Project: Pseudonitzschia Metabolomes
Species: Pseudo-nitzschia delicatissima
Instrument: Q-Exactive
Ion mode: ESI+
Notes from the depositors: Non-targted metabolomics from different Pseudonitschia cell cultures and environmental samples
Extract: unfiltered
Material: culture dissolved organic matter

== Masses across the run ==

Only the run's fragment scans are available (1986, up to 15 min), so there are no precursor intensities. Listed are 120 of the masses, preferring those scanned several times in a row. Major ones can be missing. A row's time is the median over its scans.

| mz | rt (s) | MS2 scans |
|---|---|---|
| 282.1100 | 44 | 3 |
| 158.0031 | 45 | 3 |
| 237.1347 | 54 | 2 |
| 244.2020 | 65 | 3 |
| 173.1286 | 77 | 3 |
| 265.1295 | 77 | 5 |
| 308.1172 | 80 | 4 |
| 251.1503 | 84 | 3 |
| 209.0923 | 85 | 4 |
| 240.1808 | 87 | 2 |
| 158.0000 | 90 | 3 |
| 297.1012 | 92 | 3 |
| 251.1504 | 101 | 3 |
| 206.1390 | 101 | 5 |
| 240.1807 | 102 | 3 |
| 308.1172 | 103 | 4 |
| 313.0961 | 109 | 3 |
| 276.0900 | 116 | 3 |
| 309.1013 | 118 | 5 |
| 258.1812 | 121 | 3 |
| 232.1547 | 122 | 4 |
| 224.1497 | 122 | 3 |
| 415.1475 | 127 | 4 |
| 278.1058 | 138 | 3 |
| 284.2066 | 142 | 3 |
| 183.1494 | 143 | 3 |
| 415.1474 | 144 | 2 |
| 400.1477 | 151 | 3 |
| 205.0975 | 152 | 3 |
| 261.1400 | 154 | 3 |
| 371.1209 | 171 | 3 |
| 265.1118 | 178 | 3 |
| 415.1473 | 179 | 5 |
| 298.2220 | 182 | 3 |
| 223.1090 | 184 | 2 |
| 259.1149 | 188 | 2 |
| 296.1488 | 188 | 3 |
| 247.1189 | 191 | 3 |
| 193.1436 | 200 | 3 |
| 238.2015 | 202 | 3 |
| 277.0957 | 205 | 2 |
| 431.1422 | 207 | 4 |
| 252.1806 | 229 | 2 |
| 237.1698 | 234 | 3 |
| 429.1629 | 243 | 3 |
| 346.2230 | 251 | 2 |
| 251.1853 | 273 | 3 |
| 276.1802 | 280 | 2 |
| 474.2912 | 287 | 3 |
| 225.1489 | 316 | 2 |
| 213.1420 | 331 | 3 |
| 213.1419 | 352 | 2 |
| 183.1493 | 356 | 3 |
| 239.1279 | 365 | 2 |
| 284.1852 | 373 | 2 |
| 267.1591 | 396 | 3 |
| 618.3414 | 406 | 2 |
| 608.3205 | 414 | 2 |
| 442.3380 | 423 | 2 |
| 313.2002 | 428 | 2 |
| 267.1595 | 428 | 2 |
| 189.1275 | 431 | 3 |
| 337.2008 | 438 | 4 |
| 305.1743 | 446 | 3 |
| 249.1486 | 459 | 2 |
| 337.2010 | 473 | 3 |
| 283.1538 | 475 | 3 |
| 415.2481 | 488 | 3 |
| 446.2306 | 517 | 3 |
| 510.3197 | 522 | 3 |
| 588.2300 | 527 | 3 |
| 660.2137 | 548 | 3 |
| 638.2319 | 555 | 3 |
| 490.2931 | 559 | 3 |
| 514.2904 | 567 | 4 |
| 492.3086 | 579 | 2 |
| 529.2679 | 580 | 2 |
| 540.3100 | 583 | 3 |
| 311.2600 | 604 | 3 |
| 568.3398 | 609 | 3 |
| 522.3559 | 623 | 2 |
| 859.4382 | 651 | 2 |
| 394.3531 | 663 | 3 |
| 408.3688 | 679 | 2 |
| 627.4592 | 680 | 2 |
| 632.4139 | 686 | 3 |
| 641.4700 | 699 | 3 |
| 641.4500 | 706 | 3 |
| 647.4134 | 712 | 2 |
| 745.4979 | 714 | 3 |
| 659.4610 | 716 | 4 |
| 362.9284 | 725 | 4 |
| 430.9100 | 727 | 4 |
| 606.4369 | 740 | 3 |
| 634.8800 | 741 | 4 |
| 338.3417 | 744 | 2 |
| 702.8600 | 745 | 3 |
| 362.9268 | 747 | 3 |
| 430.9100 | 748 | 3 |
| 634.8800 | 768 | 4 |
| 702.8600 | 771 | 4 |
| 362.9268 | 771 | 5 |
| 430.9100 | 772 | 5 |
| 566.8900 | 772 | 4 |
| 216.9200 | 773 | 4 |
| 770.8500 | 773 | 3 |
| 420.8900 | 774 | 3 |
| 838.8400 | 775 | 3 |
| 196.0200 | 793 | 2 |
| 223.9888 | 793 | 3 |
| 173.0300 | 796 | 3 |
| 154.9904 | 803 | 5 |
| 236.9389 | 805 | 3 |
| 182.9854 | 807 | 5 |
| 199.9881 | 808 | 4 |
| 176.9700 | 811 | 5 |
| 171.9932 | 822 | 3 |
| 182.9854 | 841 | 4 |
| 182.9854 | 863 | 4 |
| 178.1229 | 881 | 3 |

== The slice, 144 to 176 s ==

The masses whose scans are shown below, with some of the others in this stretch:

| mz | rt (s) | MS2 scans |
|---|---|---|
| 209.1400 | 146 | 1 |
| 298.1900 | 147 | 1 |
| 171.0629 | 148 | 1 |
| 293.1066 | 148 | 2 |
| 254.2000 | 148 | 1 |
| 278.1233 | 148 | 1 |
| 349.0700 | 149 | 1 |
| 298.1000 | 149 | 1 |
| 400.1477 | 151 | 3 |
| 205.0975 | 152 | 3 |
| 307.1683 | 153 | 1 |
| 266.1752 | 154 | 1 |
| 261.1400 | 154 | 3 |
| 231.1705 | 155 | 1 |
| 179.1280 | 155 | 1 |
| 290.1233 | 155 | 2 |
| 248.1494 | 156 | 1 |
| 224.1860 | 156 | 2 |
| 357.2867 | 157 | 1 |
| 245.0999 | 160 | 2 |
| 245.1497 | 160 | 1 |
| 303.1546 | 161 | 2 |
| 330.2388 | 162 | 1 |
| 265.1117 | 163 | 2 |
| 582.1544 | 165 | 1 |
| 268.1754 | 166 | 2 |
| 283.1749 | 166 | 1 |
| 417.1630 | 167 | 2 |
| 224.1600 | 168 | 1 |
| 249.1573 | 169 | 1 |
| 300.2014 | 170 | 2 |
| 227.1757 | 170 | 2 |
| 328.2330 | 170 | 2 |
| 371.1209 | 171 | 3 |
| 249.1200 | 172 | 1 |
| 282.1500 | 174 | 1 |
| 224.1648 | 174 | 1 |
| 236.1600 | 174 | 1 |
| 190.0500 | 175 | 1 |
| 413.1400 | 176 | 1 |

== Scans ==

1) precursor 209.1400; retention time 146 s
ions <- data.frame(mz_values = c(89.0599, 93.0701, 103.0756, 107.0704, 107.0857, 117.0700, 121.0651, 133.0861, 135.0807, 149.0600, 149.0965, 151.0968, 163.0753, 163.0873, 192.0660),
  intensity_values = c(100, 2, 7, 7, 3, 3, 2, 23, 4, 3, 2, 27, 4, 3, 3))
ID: Small ions: 151.0968 C6H15O4+, 133.0861 C6H13O3+, 107.0704 C4H11O3+, 103.0756 C5H11O2+, 89.0599 C4H9O2+. Possible markers: 133.0861 (polyethylene glycol unit), 89.0599 (polyethylene glycol unit).

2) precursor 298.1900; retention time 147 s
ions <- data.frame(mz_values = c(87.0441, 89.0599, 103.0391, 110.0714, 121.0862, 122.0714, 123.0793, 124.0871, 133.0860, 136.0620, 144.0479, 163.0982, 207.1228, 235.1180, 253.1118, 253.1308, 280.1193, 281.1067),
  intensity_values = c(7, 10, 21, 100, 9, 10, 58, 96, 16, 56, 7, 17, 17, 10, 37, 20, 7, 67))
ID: Small ions: 133.0860 C6H13O3+, 124.0871 C6H10N3+, 122.0714 C6H8N3+, 121.0862 C5H13O3+, 110.0714 C5H8N3+, 89.0599 C4H9O2+, 87.0441 C4H7O2+. Possible markers: 133.0860 (polyethylene glycol unit), 110.0714 (histidine immonium).

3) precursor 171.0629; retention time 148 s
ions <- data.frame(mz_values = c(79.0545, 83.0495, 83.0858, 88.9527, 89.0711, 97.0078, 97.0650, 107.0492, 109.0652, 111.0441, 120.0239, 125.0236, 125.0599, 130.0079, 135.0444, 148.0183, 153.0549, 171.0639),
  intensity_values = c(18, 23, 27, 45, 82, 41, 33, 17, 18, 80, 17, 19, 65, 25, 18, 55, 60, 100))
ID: Ion C6H12NaO4+, likely [M+Na]+ of C6H12O4; structure open.

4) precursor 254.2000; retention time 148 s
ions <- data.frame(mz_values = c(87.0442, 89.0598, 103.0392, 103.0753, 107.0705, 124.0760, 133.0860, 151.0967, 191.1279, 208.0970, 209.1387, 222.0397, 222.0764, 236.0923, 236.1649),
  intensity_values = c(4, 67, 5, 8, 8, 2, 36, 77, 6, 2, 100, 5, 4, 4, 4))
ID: Unassigned.

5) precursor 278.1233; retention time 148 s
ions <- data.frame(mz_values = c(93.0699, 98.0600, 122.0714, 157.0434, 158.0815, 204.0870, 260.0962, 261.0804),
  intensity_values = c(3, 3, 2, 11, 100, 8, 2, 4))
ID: Ion C11H20NO7+, likely [M+H]+ of C11H19NO7; structure open. Estimated probability 0.95. Likely class: Carboxylic acids and derivatives.
Fragment ions:
158.0815 C7H12NO3+ loss of C4H8O4
204.0870 C8H14NO5+ loss of C3H6O2

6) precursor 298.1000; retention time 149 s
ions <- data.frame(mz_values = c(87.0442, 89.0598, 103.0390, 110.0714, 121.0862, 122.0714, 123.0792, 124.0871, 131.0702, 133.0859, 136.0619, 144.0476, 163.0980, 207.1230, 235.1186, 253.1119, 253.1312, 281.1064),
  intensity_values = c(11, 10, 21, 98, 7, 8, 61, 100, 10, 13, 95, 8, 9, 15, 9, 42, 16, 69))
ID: Small ions: 124.0871 C6H10N3+, 122.0714 C6H8N3+, 121.0862 C5H13O3+, 110.0714 C5H8N3+, 103.0390 C4H7O3+, 89.0598 C4H9O2+, 87.0442 C4H7O2+. Possible markers: 110.0714 (histidine immonium).

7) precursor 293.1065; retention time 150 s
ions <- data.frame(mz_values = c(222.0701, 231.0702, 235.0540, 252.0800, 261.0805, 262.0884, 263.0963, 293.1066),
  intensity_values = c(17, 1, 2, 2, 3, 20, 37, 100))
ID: Precursor loses CH2O to 263.0963. Tentative formulas, best first: C13H17N4O2S+ 0.90. The first would be C13H16N4O2S as [M+H]+. If C13H17N4O2S+: assigned ions: 263.0963 C12H15N4OS+, 261.0805 C12H13N4OS+, 252.0800 C11H14N3O2S+, 235.0540 C11H11N2O2S+, 222.0701 C10H12N3OS+.

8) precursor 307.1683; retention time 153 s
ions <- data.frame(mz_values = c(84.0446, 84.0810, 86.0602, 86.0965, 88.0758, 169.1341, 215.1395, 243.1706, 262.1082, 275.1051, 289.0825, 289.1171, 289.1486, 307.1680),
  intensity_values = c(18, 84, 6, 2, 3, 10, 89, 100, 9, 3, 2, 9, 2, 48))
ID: Small ions: 169.1341 C9H17N2O+, 86.0602 C4H8NO+, 84.0810 C5H10N+, 84.0446 C4H6NO+. Possible markers: 84.0810 (lysine or pipecolate immonium), 84.0446 (glutamate or glutamine fragment). Tentative formulas, best first: C13H27N2O4S+ 0.38.

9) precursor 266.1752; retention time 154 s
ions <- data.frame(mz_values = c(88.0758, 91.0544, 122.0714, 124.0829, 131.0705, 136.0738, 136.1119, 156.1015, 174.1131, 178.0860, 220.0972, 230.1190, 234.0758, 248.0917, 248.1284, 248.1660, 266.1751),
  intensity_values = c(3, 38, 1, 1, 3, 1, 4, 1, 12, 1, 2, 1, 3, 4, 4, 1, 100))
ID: Composition C15H24NO3+; not identified further. Estimated probability 1.00.
Fragment ions:
88.0758 C4H10NO+ loss of C11H14O2
91.0544 C7H7+ loss of C8H17NO3
131.0705 C6H11O3+ loss of C9H13N
136.1119 C9H14N+ loss of C6H10O3
174.1131 C8H16NO3+ loss of C7H8
266.1751 C15H24NO3+ precursor

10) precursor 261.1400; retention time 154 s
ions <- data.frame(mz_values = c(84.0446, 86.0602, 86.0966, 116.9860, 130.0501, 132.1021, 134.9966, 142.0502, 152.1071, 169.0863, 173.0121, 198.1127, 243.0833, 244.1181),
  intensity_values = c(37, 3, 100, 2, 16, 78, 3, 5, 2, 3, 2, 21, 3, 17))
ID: Small ions: 132.1021 C6H14NO2+, 86.0966 C5H12N+, 84.0446 C4H6NO+. Possible markers: 86.0966 (leucine or isoleucine immonium), 84.0446 (glutamate or glutamine fragment).

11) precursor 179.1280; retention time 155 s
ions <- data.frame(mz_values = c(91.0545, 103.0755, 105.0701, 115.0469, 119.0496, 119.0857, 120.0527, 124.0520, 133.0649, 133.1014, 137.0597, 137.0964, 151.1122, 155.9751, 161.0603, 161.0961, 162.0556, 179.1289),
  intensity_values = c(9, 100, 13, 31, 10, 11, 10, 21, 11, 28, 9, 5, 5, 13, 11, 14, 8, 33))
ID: Ion C8H19O4+, likely [M+H]+ of C8H18O4; structure open.

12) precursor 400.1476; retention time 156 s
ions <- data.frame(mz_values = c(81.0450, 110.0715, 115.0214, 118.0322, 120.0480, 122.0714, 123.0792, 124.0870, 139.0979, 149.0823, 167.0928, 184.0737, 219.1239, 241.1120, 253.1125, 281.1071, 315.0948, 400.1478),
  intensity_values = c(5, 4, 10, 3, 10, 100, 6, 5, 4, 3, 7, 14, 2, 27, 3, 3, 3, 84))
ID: Small ions: 122.0714 C6H8N3+, 81.0450 C4H5N2+.

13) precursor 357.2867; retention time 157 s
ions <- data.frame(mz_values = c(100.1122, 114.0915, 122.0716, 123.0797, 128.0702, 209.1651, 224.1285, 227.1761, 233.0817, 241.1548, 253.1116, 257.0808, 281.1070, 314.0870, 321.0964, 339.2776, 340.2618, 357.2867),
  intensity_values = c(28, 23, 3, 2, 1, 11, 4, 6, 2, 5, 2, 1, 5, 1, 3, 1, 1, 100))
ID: Ion C18H37N4O3+, likely [M+H]+ of C18H36N4O3; structure open. Estimated probability 0.94.
Fragment ions:
100.1122 C6H14N+
114.0915 C6H12NO+
122.0716 C6H8N3+
123.0797 C8H11O+
128.0702 C6H10NO2+
209.1651 C12H21N2O+ loss of C6H16N2O2
227.1761 C12H23N2O2+ loss of C6H14N2O
241.1548 C12H21N2O3+ loss of C6H16N2
357.2867 C18H37N4O3+ precursor

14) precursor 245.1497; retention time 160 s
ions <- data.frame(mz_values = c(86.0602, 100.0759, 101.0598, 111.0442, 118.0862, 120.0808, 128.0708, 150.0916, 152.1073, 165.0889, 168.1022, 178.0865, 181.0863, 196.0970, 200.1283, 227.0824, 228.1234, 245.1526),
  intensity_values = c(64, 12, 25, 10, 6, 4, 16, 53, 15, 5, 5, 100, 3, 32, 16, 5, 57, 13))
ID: Composition C11H21N2O4+; not identified further. Estimated probability 0.99.
Fragment ions:
86.0602 C4H8NO+ loss of C7H13NO3
100.0759 C5H10NO+ loss of C6H11NO3
101.0598 C5H9O2+ loss of C6H12N2O2
111.0442 C6H7O2+ loss of C5H14N2O2
118.0862 C5H12NO2+ loss of C6H9NO2
120.0808 C8H10N+
128.0708 C6H10NO2+ loss of C5H11NO2
150.0916 C9H12NO+
152.1073 C9H14NO+ loss of C2H7NO3
168.1022 C9H14NO2+ loss of C2H7NO2
178.0865 C10H12NO2+
196.0970 C10H14NO3+
200.1283 C10H18NO3+ loss of CH3NO
228.1234 C11H18NO4+ loss of NH3
245.1526 C11H21N2O4+ precursor

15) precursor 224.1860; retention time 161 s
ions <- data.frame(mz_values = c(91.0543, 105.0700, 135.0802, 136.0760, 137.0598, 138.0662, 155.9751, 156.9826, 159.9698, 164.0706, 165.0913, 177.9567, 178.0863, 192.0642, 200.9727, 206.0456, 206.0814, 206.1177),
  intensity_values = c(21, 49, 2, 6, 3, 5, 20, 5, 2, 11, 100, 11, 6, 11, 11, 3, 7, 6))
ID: Tentative composition C10H26NO4+. The call may need more than this one scan.

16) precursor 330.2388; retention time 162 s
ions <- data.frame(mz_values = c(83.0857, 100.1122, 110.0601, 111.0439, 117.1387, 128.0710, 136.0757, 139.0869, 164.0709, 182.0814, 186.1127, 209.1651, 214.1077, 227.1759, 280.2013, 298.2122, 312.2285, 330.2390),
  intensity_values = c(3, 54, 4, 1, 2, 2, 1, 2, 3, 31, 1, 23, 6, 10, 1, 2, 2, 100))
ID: Ion C16H32N3O4+, likely [M+H]+ of C16H31N3O4; structure open. Estimated probability 0.77.
Fragment ions:
83.0857 C6H11+
100.1122 C6H14N+
110.0601 C6H8NO+
117.1387 C6H17N2+
164.0709 C9H10NO2+
209.1651 C12H21N2O+ loss of C4H11NO3
214.1077 C10H16NO4+ loss of C6H16N2
227.1759 C12H23N2O2+ loss of C4H9NO2
298.2122 C15H28N3O3+ loss of CH4O
312.2285 C16H30N3O3+ loss of H2O
330.2390 C16H32N3O4+ precursor

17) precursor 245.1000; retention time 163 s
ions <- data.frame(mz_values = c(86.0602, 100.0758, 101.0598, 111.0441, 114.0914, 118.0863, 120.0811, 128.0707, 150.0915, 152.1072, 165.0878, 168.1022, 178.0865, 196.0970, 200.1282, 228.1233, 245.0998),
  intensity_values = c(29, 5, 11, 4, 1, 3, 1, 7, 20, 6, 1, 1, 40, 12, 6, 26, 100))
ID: Composition C9H18NaO6+; not identified further. This ion alone may not settle the call. Some main peaks are unassigned, so the spectrum may be mixed.

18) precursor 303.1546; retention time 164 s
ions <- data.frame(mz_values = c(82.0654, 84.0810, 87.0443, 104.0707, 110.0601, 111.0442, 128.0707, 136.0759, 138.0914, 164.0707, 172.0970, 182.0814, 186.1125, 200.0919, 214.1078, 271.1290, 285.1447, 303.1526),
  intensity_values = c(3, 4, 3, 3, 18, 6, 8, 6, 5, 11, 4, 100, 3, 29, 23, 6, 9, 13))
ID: Tentative formulas, best first: C13H23N2O6+ 0.88. The first would be C13H22N2O6 as [M+H]+. If C13H23N2O6+: peaks explained: 285.1447 C13H21N2O5+, 271.1290 C12H19N2O5+, 214.1078 C10H16NO4+, 200.0919 C9H14NO4+, 182.0814 C9H12NO3+, 164.0707 C9H10NO2+, 138.0914 C8H12NO+, 136.0759 C8H10NO+, 128.0707 C6H10NO2+, 111.0442 C6H7O2+, 110.0601 C6H8NO+.

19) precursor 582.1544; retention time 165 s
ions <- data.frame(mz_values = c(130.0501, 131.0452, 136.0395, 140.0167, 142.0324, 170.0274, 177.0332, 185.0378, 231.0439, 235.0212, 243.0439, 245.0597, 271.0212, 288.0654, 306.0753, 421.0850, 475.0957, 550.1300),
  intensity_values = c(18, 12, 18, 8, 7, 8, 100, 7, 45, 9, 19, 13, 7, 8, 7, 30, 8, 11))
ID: Precursor loses CH4O to 550.1300. Small ions: 130.0501 C5H8NO3+. Tentative formulas, best first: C28H28N3O9S+ 0.12.

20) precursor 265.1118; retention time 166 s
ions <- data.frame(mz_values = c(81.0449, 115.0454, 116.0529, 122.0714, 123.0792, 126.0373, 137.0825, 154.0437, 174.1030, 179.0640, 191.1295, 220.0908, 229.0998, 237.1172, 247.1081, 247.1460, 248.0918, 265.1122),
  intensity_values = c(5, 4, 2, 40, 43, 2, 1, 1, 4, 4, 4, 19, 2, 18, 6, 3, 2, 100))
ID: Composition C12H17N4OS+; not identified further. Estimated probability 0.93.
Fragment ions:
81.0449 C4H5N2+ loss of C8H12N2OS
116.0529 C5H10NS+ loss of C7H7N3O
122.0714 C6H8N3+ loss of C6H9NOS
123.0792 C6H9N3+•
126.0373 C6H8NS+ loss of C6H9N3O
174.1030 C10H12N3+ loss of C2H5NOS
179.0640 C9H11N2S+ loss of C3H6N2O
191.1295 C10H15N4+ loss of C2H2OS
220.0908 C11H14N3S+ loss of CH3NO
237.1172 C11H17N4S+ loss of CO
265.1122 C12H17N4OS+ precursor

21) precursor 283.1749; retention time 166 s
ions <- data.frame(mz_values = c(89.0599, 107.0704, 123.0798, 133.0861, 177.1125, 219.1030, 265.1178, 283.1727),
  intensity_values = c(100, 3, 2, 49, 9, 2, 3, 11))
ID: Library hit: Hexaethylene glycol; C12H26O7; [M+H]+; OCCOCCOCCOCCOCCOCCO. Isomers are not excluded.
Fragment ions:
89.0599 C4H9O2+ loss of C8H18O5
133.0861 C6H13O3+ loss of C6H14O4
177.1125 C8H17O4+ loss of C4H10O3
283.1727 C12H27O7+ precursor

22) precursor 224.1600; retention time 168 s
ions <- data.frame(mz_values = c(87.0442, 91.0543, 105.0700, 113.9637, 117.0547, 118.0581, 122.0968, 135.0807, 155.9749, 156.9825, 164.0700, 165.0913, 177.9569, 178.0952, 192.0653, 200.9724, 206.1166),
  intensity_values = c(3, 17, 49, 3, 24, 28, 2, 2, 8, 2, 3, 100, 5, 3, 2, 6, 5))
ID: Unassigned.

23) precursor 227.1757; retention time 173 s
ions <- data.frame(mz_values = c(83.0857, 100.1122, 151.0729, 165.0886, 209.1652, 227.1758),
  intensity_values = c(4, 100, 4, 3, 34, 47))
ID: Composition C12H23N2O2+; not identified further. Estimated probability 1.00.
Fragment ions:
83.0857 C6H11+ loss of C6H12N2O2
100.1122 C6H14N+ loss of C6H9NO2
209.1652 C12H21N2O+ loss of H2O
227.1758 C12H23N2O2+ precursor

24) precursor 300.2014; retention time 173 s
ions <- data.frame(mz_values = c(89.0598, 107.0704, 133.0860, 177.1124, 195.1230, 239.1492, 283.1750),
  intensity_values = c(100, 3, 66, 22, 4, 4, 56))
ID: Appears at about the same time as scan 21, and together they fit one molecule, C12H26O7, as [M+H]+ there and [M+NH4]+ here. Hexaethylene glycol, OCCOCCOCCOCCOCCOCCO; C12H26O7, [M+NH4]+. No standard was run. Estimated probability 0.95.
Fragment ions:
89.0598 C4H9O2+
133.0860 C6H13O3+
195.1230 C8H19O5+ loss of C4H11NO2
239.1492 C10H23O6+ loss of C2H7NO
283.1750 C12H27O7+ loss of NH3
Candidates for C12H26O7 [M+NH4]+, with the chance of each:
Hexaethylene glycol, OCCOCCOCCOCCOCCOCCO, p=0.95
none of these, p=0.05

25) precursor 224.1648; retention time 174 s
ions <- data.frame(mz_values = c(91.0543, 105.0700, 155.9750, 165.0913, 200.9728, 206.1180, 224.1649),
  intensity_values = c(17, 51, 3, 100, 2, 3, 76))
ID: Composition C13H22NO2+; not identified further. Estimated probability 1.00.
Fragment ions:
91.0543 C7H7+ loss of C6H15NO2
105.0700 C8H9+ loss of C5H13NO2
165.0913 C10H13O2+ loss of C3H9N
224.1649 C13H22NO2+ precursor

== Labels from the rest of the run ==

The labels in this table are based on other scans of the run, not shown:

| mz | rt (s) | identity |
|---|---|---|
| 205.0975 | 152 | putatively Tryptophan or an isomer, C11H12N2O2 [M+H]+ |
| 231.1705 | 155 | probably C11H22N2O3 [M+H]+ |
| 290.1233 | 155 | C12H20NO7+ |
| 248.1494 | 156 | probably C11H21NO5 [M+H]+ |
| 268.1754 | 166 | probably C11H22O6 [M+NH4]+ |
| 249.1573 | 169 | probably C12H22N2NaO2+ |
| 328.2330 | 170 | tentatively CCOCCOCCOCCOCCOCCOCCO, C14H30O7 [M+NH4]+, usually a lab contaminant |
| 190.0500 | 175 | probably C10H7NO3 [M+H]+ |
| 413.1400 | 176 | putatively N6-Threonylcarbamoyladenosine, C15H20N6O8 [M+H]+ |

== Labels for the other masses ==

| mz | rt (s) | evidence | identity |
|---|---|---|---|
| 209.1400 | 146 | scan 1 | not assigned |
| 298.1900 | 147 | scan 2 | not assigned |
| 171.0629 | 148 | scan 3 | probably C6H12O4 [M+Na]+ |
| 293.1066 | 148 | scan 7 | not assigned |
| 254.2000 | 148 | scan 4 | not assigned |
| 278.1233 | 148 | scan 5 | probably C11H19NO7 [M+H]+ |
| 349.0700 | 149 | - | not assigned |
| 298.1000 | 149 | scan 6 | not assigned |
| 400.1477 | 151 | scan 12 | not assigned |
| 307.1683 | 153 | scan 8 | not assigned |
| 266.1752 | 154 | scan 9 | C15H24NO3+ |
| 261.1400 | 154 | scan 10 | not assigned |
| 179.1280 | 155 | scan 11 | probably C8H18O4 [M+H]+ |
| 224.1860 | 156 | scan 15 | tentatively C10H26NO4+ |
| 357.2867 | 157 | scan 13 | probably C18H36N4O3 [M+H]+ |
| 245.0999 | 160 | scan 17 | probably C9H18NaO6+ (the spectrum may be mixed) |
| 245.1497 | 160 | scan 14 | C11H21N2O4+ |
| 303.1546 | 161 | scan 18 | not assigned |
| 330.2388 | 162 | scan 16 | probably C16H31N3O4 [M+H]+ |
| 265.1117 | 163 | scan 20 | C12H17N4OS+ |
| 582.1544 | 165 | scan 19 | not assigned |
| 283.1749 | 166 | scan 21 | putatively Hexaethylene glycol, C12H26O7 [M+H]+, usually a lab contaminant |
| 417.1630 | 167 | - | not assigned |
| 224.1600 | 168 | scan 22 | not assigned |
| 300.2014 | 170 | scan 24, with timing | probably [M+NH4]+ of the molecule that gives 283.1749 (putatively Hexaethylene glycol), usually a lab contaminant |
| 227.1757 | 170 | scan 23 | C12H23N2O2+ |
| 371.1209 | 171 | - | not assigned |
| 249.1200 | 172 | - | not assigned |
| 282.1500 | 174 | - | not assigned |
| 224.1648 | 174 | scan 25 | C13H22NO2+ |
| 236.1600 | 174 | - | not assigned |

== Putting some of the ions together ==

- At 166 s, 2 masses probably come from one molecule, putatively Hexaethylene glycol (C12H26O7), usually a lab contaminant: 283.1749 [M+H]+ and 300.2014 [M+NH4]+.